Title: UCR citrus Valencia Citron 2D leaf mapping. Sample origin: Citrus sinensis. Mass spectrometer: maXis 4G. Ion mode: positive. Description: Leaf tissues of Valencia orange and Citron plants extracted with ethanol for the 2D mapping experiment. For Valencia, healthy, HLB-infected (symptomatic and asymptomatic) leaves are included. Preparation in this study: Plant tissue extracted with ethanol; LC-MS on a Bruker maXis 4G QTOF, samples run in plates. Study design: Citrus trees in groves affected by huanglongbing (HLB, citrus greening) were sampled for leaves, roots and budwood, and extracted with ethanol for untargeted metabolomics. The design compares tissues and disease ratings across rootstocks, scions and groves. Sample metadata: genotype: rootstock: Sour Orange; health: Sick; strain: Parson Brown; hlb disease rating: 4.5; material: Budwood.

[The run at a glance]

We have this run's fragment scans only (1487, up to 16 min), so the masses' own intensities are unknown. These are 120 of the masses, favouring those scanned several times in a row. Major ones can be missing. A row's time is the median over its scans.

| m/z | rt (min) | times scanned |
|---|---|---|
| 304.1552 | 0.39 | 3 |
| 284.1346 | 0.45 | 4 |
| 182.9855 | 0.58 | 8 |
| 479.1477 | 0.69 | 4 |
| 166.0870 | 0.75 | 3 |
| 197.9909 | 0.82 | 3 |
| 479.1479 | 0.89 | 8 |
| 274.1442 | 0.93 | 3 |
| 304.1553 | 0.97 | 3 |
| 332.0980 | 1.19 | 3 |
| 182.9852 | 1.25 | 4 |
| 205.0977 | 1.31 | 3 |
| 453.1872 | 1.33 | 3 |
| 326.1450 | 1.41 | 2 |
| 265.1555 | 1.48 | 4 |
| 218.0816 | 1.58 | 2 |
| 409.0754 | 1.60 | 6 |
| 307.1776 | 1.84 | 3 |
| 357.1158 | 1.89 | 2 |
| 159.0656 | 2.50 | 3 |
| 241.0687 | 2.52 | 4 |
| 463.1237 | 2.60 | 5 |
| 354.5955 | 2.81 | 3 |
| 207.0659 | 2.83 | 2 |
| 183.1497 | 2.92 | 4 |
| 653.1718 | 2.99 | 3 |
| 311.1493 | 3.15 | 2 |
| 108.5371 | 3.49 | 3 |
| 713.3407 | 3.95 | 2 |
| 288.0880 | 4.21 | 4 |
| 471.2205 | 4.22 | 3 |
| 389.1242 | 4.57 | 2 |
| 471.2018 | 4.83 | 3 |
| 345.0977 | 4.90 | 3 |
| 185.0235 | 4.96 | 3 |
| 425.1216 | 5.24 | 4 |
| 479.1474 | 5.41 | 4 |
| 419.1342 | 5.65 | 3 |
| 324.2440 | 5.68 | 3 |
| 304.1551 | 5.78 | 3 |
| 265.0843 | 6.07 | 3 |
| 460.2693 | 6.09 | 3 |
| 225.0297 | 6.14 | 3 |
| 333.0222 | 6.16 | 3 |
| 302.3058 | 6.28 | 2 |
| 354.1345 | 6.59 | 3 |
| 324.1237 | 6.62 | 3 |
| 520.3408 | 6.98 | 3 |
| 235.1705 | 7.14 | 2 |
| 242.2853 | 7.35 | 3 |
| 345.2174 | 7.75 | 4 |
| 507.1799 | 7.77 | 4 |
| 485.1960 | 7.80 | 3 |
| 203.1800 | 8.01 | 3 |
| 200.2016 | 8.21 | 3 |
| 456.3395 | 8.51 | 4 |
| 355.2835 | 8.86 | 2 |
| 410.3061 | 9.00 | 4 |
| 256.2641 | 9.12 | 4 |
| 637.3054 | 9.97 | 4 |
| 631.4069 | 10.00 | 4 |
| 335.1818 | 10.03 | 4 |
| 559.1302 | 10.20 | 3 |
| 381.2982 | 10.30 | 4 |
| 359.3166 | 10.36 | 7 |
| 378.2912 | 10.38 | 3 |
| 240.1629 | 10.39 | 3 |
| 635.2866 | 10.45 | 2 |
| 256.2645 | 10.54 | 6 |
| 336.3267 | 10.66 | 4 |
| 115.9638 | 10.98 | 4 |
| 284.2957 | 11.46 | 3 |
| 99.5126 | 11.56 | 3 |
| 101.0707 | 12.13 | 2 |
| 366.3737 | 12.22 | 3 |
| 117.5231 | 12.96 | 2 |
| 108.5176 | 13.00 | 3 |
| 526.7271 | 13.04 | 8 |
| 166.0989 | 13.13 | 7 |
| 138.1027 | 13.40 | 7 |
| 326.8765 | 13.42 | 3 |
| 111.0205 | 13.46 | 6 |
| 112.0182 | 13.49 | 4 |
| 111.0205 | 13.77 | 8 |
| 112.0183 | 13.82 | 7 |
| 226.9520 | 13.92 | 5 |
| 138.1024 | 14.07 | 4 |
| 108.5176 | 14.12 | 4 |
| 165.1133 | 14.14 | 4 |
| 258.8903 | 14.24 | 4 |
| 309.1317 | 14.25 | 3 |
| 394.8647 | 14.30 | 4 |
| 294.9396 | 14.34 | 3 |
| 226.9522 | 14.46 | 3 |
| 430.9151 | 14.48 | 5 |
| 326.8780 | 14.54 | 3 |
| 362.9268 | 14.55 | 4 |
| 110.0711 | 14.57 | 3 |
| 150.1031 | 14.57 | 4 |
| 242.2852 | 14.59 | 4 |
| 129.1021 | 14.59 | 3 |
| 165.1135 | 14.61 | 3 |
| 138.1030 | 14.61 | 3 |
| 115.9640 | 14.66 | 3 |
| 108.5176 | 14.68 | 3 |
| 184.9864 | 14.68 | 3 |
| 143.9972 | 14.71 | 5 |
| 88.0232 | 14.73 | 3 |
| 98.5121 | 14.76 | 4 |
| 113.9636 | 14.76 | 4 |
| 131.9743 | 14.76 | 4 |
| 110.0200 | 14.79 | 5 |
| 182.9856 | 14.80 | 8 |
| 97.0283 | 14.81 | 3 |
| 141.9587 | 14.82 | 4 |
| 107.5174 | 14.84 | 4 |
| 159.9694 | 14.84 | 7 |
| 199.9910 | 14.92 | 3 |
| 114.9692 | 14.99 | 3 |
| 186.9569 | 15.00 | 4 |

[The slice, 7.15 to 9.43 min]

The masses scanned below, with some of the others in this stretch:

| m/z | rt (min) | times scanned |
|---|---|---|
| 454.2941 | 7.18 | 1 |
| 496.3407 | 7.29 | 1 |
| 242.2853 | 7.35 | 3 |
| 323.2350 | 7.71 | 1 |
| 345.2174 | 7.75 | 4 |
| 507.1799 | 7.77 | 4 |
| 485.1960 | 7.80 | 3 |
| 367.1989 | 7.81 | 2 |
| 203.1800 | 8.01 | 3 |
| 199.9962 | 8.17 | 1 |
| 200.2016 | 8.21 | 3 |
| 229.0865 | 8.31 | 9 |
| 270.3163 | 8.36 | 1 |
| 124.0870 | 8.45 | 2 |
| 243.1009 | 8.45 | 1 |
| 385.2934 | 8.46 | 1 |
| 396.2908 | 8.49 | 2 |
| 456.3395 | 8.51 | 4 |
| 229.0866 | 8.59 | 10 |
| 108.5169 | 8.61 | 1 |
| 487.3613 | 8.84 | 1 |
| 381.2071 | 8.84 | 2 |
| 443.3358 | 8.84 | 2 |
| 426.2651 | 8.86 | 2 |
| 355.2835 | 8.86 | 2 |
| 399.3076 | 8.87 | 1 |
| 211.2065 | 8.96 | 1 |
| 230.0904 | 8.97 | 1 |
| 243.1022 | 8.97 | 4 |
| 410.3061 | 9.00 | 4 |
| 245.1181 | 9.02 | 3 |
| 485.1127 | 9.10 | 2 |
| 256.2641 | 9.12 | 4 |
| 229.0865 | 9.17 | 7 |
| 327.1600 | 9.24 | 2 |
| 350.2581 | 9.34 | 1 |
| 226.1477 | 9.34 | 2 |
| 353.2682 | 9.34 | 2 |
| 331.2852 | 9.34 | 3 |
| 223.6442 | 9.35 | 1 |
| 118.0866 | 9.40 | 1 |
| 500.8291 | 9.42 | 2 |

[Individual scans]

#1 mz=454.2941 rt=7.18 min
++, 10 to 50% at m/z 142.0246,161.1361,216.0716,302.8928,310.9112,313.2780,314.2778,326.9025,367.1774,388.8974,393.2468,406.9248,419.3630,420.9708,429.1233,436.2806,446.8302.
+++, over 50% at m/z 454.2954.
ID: Composition C21H45NO7P+; not identified further. This scan alone may not settle the call. Much of the strong signal is not assigned to this ion.

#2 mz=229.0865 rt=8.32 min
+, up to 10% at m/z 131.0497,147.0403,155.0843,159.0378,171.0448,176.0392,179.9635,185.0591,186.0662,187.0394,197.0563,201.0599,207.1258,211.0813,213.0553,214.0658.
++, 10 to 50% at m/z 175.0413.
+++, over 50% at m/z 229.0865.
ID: Composition C14H13O3+; not identified further.

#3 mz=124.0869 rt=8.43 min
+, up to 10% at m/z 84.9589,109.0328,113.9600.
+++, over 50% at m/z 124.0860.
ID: Best ion formula, uncertain: C6H10N3+.

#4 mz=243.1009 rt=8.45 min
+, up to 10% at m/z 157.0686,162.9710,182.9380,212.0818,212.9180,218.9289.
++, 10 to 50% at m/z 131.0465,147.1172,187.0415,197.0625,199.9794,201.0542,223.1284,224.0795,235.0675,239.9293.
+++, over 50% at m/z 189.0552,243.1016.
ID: Composition C15H15O3+; not identified further.

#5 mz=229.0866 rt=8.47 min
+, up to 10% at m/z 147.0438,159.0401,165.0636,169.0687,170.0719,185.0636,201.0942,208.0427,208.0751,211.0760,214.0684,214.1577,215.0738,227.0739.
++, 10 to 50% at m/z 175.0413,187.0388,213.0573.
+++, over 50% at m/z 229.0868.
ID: Composition C14H13O3+; not identified further.

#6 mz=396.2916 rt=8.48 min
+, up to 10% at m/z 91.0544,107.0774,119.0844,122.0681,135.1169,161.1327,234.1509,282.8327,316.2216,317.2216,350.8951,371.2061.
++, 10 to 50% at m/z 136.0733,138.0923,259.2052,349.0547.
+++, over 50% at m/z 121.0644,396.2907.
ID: C26H38NO2+; most likely C26H37NO2 as [M+H]+. No structure assigned.
Peaks:
  396.2907: precursor
  259.2052: C18H27O+ (loss of C8H11NO)
  161.1327: C12H17+
  138.0923: C8H12NO+
  135.1169: C10H15+
  121.0644: C8H9O+
  119.0844: C9H11+
  91.0544: C7H7+

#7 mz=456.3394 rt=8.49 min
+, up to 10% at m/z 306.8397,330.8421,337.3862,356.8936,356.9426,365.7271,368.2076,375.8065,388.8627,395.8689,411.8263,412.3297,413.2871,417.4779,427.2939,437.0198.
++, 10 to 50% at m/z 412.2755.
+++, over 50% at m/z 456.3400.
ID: Likely ethyl violet, CCN(CC)c1ccc(C(=C2C=CC(=[N+](CC)CC)C=C2)c2ccc(N(CC)CC)cc2)cc1 (C31H42N3, [M]+).

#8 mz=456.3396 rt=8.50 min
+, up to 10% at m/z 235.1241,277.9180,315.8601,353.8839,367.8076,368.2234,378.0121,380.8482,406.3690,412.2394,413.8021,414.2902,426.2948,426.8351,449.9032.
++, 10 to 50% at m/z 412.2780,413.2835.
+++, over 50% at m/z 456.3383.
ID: C31H42N3+; most likely C31H42N3 as [M]+. No structure assigned.
Ranked candidates for C31H42N3 [M]+:
  ethyl violet, CCN(CC)c1ccc(C(=C2C=CC(=[N+](CC)CC)C=C2)c2ccc(N(CC)CC)cc2)cc1 (0.49)
  something else (0.51)
Peaks:
  456.3383: precursor
  414.2902: C28H36N3+ (loss of C3H6)
  412.2780: C28H34N3+ (loss of C3H8)
  235.1241: C16H15N2+

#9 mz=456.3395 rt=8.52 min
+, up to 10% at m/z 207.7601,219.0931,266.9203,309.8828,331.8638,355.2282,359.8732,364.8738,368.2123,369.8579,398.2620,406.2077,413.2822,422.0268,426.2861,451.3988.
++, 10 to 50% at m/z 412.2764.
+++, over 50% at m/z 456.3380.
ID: C31H42N3+; most likely C31H42N3 as [M]+. No structure assigned.
Ranked candidates for C31H42N3 [M]+:
  ethyl violet, CCN(CC)c1ccc(C(=C2C=CC(=[N+](CC)CC)C=C2)c2ccc(N(CC)CC)cc2)cc1 (0.49)
  something else (0.51)
Peaks:
  456.3380: precursor
  426.2861: C29H36N3+ (loss of C2H6)
  412.2764: C28H34N3+ (loss of C3H8)
  398.2620: C27H32N3+ (loss of C4H10)
  219.0931: C15H11N2+

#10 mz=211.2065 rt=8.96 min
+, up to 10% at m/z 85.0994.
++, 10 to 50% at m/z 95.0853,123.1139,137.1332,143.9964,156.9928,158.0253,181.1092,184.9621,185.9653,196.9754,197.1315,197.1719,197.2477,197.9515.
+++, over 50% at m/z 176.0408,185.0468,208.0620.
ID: Fragments with one fitting formula: 137.1332 C10H17+, 95.0853 C7H11+.

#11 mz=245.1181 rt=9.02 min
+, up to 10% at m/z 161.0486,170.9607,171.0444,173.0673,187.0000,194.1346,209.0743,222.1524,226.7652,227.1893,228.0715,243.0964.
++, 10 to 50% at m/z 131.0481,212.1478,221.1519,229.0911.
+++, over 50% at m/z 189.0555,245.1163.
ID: Best ion formula, uncertain: C15H17O3+.

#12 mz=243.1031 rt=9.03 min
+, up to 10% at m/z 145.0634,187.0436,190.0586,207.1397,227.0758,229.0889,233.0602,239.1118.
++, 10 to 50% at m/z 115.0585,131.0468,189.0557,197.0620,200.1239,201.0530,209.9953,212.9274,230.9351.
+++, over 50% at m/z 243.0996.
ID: Composition C15H15O3+; not identified further. This scan alone may not settle the call.

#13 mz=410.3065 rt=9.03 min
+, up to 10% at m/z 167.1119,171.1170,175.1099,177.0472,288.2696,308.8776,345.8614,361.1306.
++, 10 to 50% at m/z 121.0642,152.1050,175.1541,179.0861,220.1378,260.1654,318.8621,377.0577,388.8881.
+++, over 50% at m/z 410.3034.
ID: Composition C27H40NO2+; not identified further. This scan alone may not settle the call.

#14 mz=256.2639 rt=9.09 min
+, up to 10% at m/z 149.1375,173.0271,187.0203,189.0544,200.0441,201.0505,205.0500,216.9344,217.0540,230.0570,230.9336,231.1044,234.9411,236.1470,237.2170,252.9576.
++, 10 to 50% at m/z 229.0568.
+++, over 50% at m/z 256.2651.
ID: Best ion formula, uncertain: C16H34NO+. This scan alone may not settle the call.

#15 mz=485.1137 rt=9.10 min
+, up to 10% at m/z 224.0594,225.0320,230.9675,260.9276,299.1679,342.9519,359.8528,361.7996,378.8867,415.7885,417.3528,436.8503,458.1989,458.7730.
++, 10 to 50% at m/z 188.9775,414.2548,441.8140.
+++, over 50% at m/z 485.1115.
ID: Best ion formula, uncertain: C23H21F3N2NaO3S+. This ion alone may not settle the call.

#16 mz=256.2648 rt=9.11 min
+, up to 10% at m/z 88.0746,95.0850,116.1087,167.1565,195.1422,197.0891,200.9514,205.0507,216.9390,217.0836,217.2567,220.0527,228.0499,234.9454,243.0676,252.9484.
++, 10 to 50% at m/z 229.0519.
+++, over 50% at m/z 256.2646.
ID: Best ion formula, uncertain: C16H34NO+. This scan alone may not settle the call.

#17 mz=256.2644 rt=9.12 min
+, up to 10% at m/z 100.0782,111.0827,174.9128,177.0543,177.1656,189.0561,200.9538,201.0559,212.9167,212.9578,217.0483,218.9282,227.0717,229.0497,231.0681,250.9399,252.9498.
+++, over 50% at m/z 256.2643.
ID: Best ion formula, uncertain: C16H34NO+. This scan alone may not settle the call.

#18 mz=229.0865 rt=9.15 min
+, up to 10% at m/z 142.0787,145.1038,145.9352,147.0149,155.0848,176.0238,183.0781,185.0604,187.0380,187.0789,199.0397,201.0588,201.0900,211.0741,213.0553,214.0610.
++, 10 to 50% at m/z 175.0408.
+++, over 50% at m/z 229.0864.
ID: Composition C14H13O3+; not identified further.

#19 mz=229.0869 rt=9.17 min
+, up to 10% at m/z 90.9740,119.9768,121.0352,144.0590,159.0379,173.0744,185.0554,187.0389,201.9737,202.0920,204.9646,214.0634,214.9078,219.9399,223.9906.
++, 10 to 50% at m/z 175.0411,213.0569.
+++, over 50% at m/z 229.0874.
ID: Composition C14H13O3+; not identified further. This scan alone may not settle the call.

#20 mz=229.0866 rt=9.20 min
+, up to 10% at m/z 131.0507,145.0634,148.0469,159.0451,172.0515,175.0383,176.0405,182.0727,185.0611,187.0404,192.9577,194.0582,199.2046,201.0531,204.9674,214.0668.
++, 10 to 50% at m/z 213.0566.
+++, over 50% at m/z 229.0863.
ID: Composition C14H13O3+; not identified further.

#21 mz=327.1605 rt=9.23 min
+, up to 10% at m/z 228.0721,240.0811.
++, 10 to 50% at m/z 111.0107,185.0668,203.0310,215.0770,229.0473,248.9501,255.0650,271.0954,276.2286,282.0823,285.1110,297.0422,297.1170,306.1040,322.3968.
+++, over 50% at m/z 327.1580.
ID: Best ion formula, uncertain: C20H23O4+.

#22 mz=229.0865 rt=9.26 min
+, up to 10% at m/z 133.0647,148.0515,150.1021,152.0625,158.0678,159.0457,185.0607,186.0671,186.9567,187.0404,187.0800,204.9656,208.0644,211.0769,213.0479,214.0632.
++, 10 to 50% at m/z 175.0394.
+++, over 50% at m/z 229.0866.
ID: C14H13O3+; most likely C14H12O3 as [M+H]+. No structure assigned.
Ranked candidates for C14H12O3 [M+H]+:
  2-prop-1-en-2-yl-2,3-dihydrofuro[2,3-g]chromen-6-one, C=C(C)C1Cc2cc3oc(=O)ccc3cc2O1 (0.06)
  angenomalin, C=C(C)C1Cc2c(ccc3ccc(=O)oc23)O1 (0.04)
  something else (0.90)
Peaks:
  229.0866: precursor
  211.0769: C14H11O2+ (loss of H2O)
  187.0404: C11H7O3+ (loss of C3H6)
  185.0607: C12H9O2+ (loss of C2H4O)
  175.0394: C10H7O3+ (loss of C4H6)
  133.0647: C9H9O+ (loss of C5H4O2)

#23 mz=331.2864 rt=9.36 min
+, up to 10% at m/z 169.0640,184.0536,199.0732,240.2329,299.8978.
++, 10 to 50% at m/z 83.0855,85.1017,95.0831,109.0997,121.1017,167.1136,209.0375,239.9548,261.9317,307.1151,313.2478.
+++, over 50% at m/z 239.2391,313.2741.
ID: C19H39O4+; most likely C19H38O4 as [M+H]+. No structure assigned.

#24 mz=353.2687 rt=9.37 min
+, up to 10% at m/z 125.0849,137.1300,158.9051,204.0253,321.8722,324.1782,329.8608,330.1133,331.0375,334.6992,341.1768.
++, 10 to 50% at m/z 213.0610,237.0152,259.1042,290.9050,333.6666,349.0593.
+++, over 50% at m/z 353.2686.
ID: Comes out with scan 23, and the two masses fit one molecule, C19H38O4, as [M+H]+ there and [M+Na]+ here. The ion is then C19H38NaO4+.

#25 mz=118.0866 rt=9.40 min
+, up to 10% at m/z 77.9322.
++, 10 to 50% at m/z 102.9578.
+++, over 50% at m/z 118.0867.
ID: Composition C5H12NO2+; not identified further. This scan alone may not settle the call.

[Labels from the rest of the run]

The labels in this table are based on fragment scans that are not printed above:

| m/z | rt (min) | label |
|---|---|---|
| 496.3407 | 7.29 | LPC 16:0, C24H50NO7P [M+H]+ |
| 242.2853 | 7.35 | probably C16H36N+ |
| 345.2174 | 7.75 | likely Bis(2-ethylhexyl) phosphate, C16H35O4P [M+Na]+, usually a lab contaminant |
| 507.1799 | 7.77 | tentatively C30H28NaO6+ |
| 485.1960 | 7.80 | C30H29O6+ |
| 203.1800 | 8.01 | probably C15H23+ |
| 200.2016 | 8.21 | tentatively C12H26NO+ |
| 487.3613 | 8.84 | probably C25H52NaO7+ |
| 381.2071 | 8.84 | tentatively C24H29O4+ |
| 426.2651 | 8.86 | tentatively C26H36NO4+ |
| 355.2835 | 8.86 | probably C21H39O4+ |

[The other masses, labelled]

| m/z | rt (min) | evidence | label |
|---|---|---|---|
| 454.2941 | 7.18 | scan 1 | probably C21H45NO7P+ (the spectrum may be mixed) |
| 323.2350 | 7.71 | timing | probably [M+H]+ of the molecule that gives 345.2174 (likely Bis(2-ethylhexyl) phosphate), usually a lab contaminant |
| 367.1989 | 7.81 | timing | probably [M+2Na-H]+ of the molecule that gives 345.2174 (likely Bis(2-ethylhexyl) phosphate), usually a lab contaminant |
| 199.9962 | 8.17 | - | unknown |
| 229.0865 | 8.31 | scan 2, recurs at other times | probably C14H13O3+ (perhaps background, or a peak's tail) |
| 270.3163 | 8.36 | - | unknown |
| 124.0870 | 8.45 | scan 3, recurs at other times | tentatively C6H10N3+ (perhaps background, or a peak's tail) |
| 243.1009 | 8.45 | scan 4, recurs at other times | probably C15H15O3+ (perhaps background, or a peak's tail) |
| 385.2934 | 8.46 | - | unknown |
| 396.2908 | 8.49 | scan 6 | probably C26H37NO2 [M+H]+ |
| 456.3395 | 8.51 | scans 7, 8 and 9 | likely ethyl violet, C31H42N3 [M]+, usually a lab contaminant |
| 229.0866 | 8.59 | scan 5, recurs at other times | probably C14H13O3+ (perhaps background, or a peak's tail) |
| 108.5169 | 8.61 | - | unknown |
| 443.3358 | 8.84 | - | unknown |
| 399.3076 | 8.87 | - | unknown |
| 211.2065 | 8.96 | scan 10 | unknown |
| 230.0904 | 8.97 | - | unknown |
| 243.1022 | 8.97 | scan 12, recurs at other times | probably C15H15O3+ (perhaps background, or a peak's tail) |
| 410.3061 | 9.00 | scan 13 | probably C27H40NO2+ |
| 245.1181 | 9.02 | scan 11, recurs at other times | tentatively C15H17O3+ (perhaps background, or a peak's tail) |
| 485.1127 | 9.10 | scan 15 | tentatively C23H21F3N2NaO3S+ |
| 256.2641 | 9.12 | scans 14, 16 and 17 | tentatively C16H34NO+ |
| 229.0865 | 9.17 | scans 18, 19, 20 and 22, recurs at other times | probably C14H12O3 [M+H]+ (perhaps background, or a peak's tail) |
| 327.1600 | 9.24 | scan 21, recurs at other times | tentatively C20H23O4+ (perhaps background, or a peak's tail) |
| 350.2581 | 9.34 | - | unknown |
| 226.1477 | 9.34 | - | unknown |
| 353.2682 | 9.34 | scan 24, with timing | probably [M+Na]+ of the molecule that gives 331.2852 (C19H38O4) |
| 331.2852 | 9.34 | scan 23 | probably C19H38O4 [M+H]+ |
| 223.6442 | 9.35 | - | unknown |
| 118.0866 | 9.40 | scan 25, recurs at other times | probably C5H12NO2+ (perhaps background, or a peak's tail) |
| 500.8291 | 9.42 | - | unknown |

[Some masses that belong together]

- At 7.75 min, 3 masses probably come from one molecule, likely Bis(2-ethylhexyl) phosphate (C16H35O4P), usually a lab contaminant: 345.2174 [M+Na]+, 323.2350 [M+H]+ and 367.1989 [M+2Na-H]+.
- At 9.34 min, 2 masses probably come from one molecule, C19H38O4: 331.2852 [M+H]+ and 353.2682 [M+Na]+.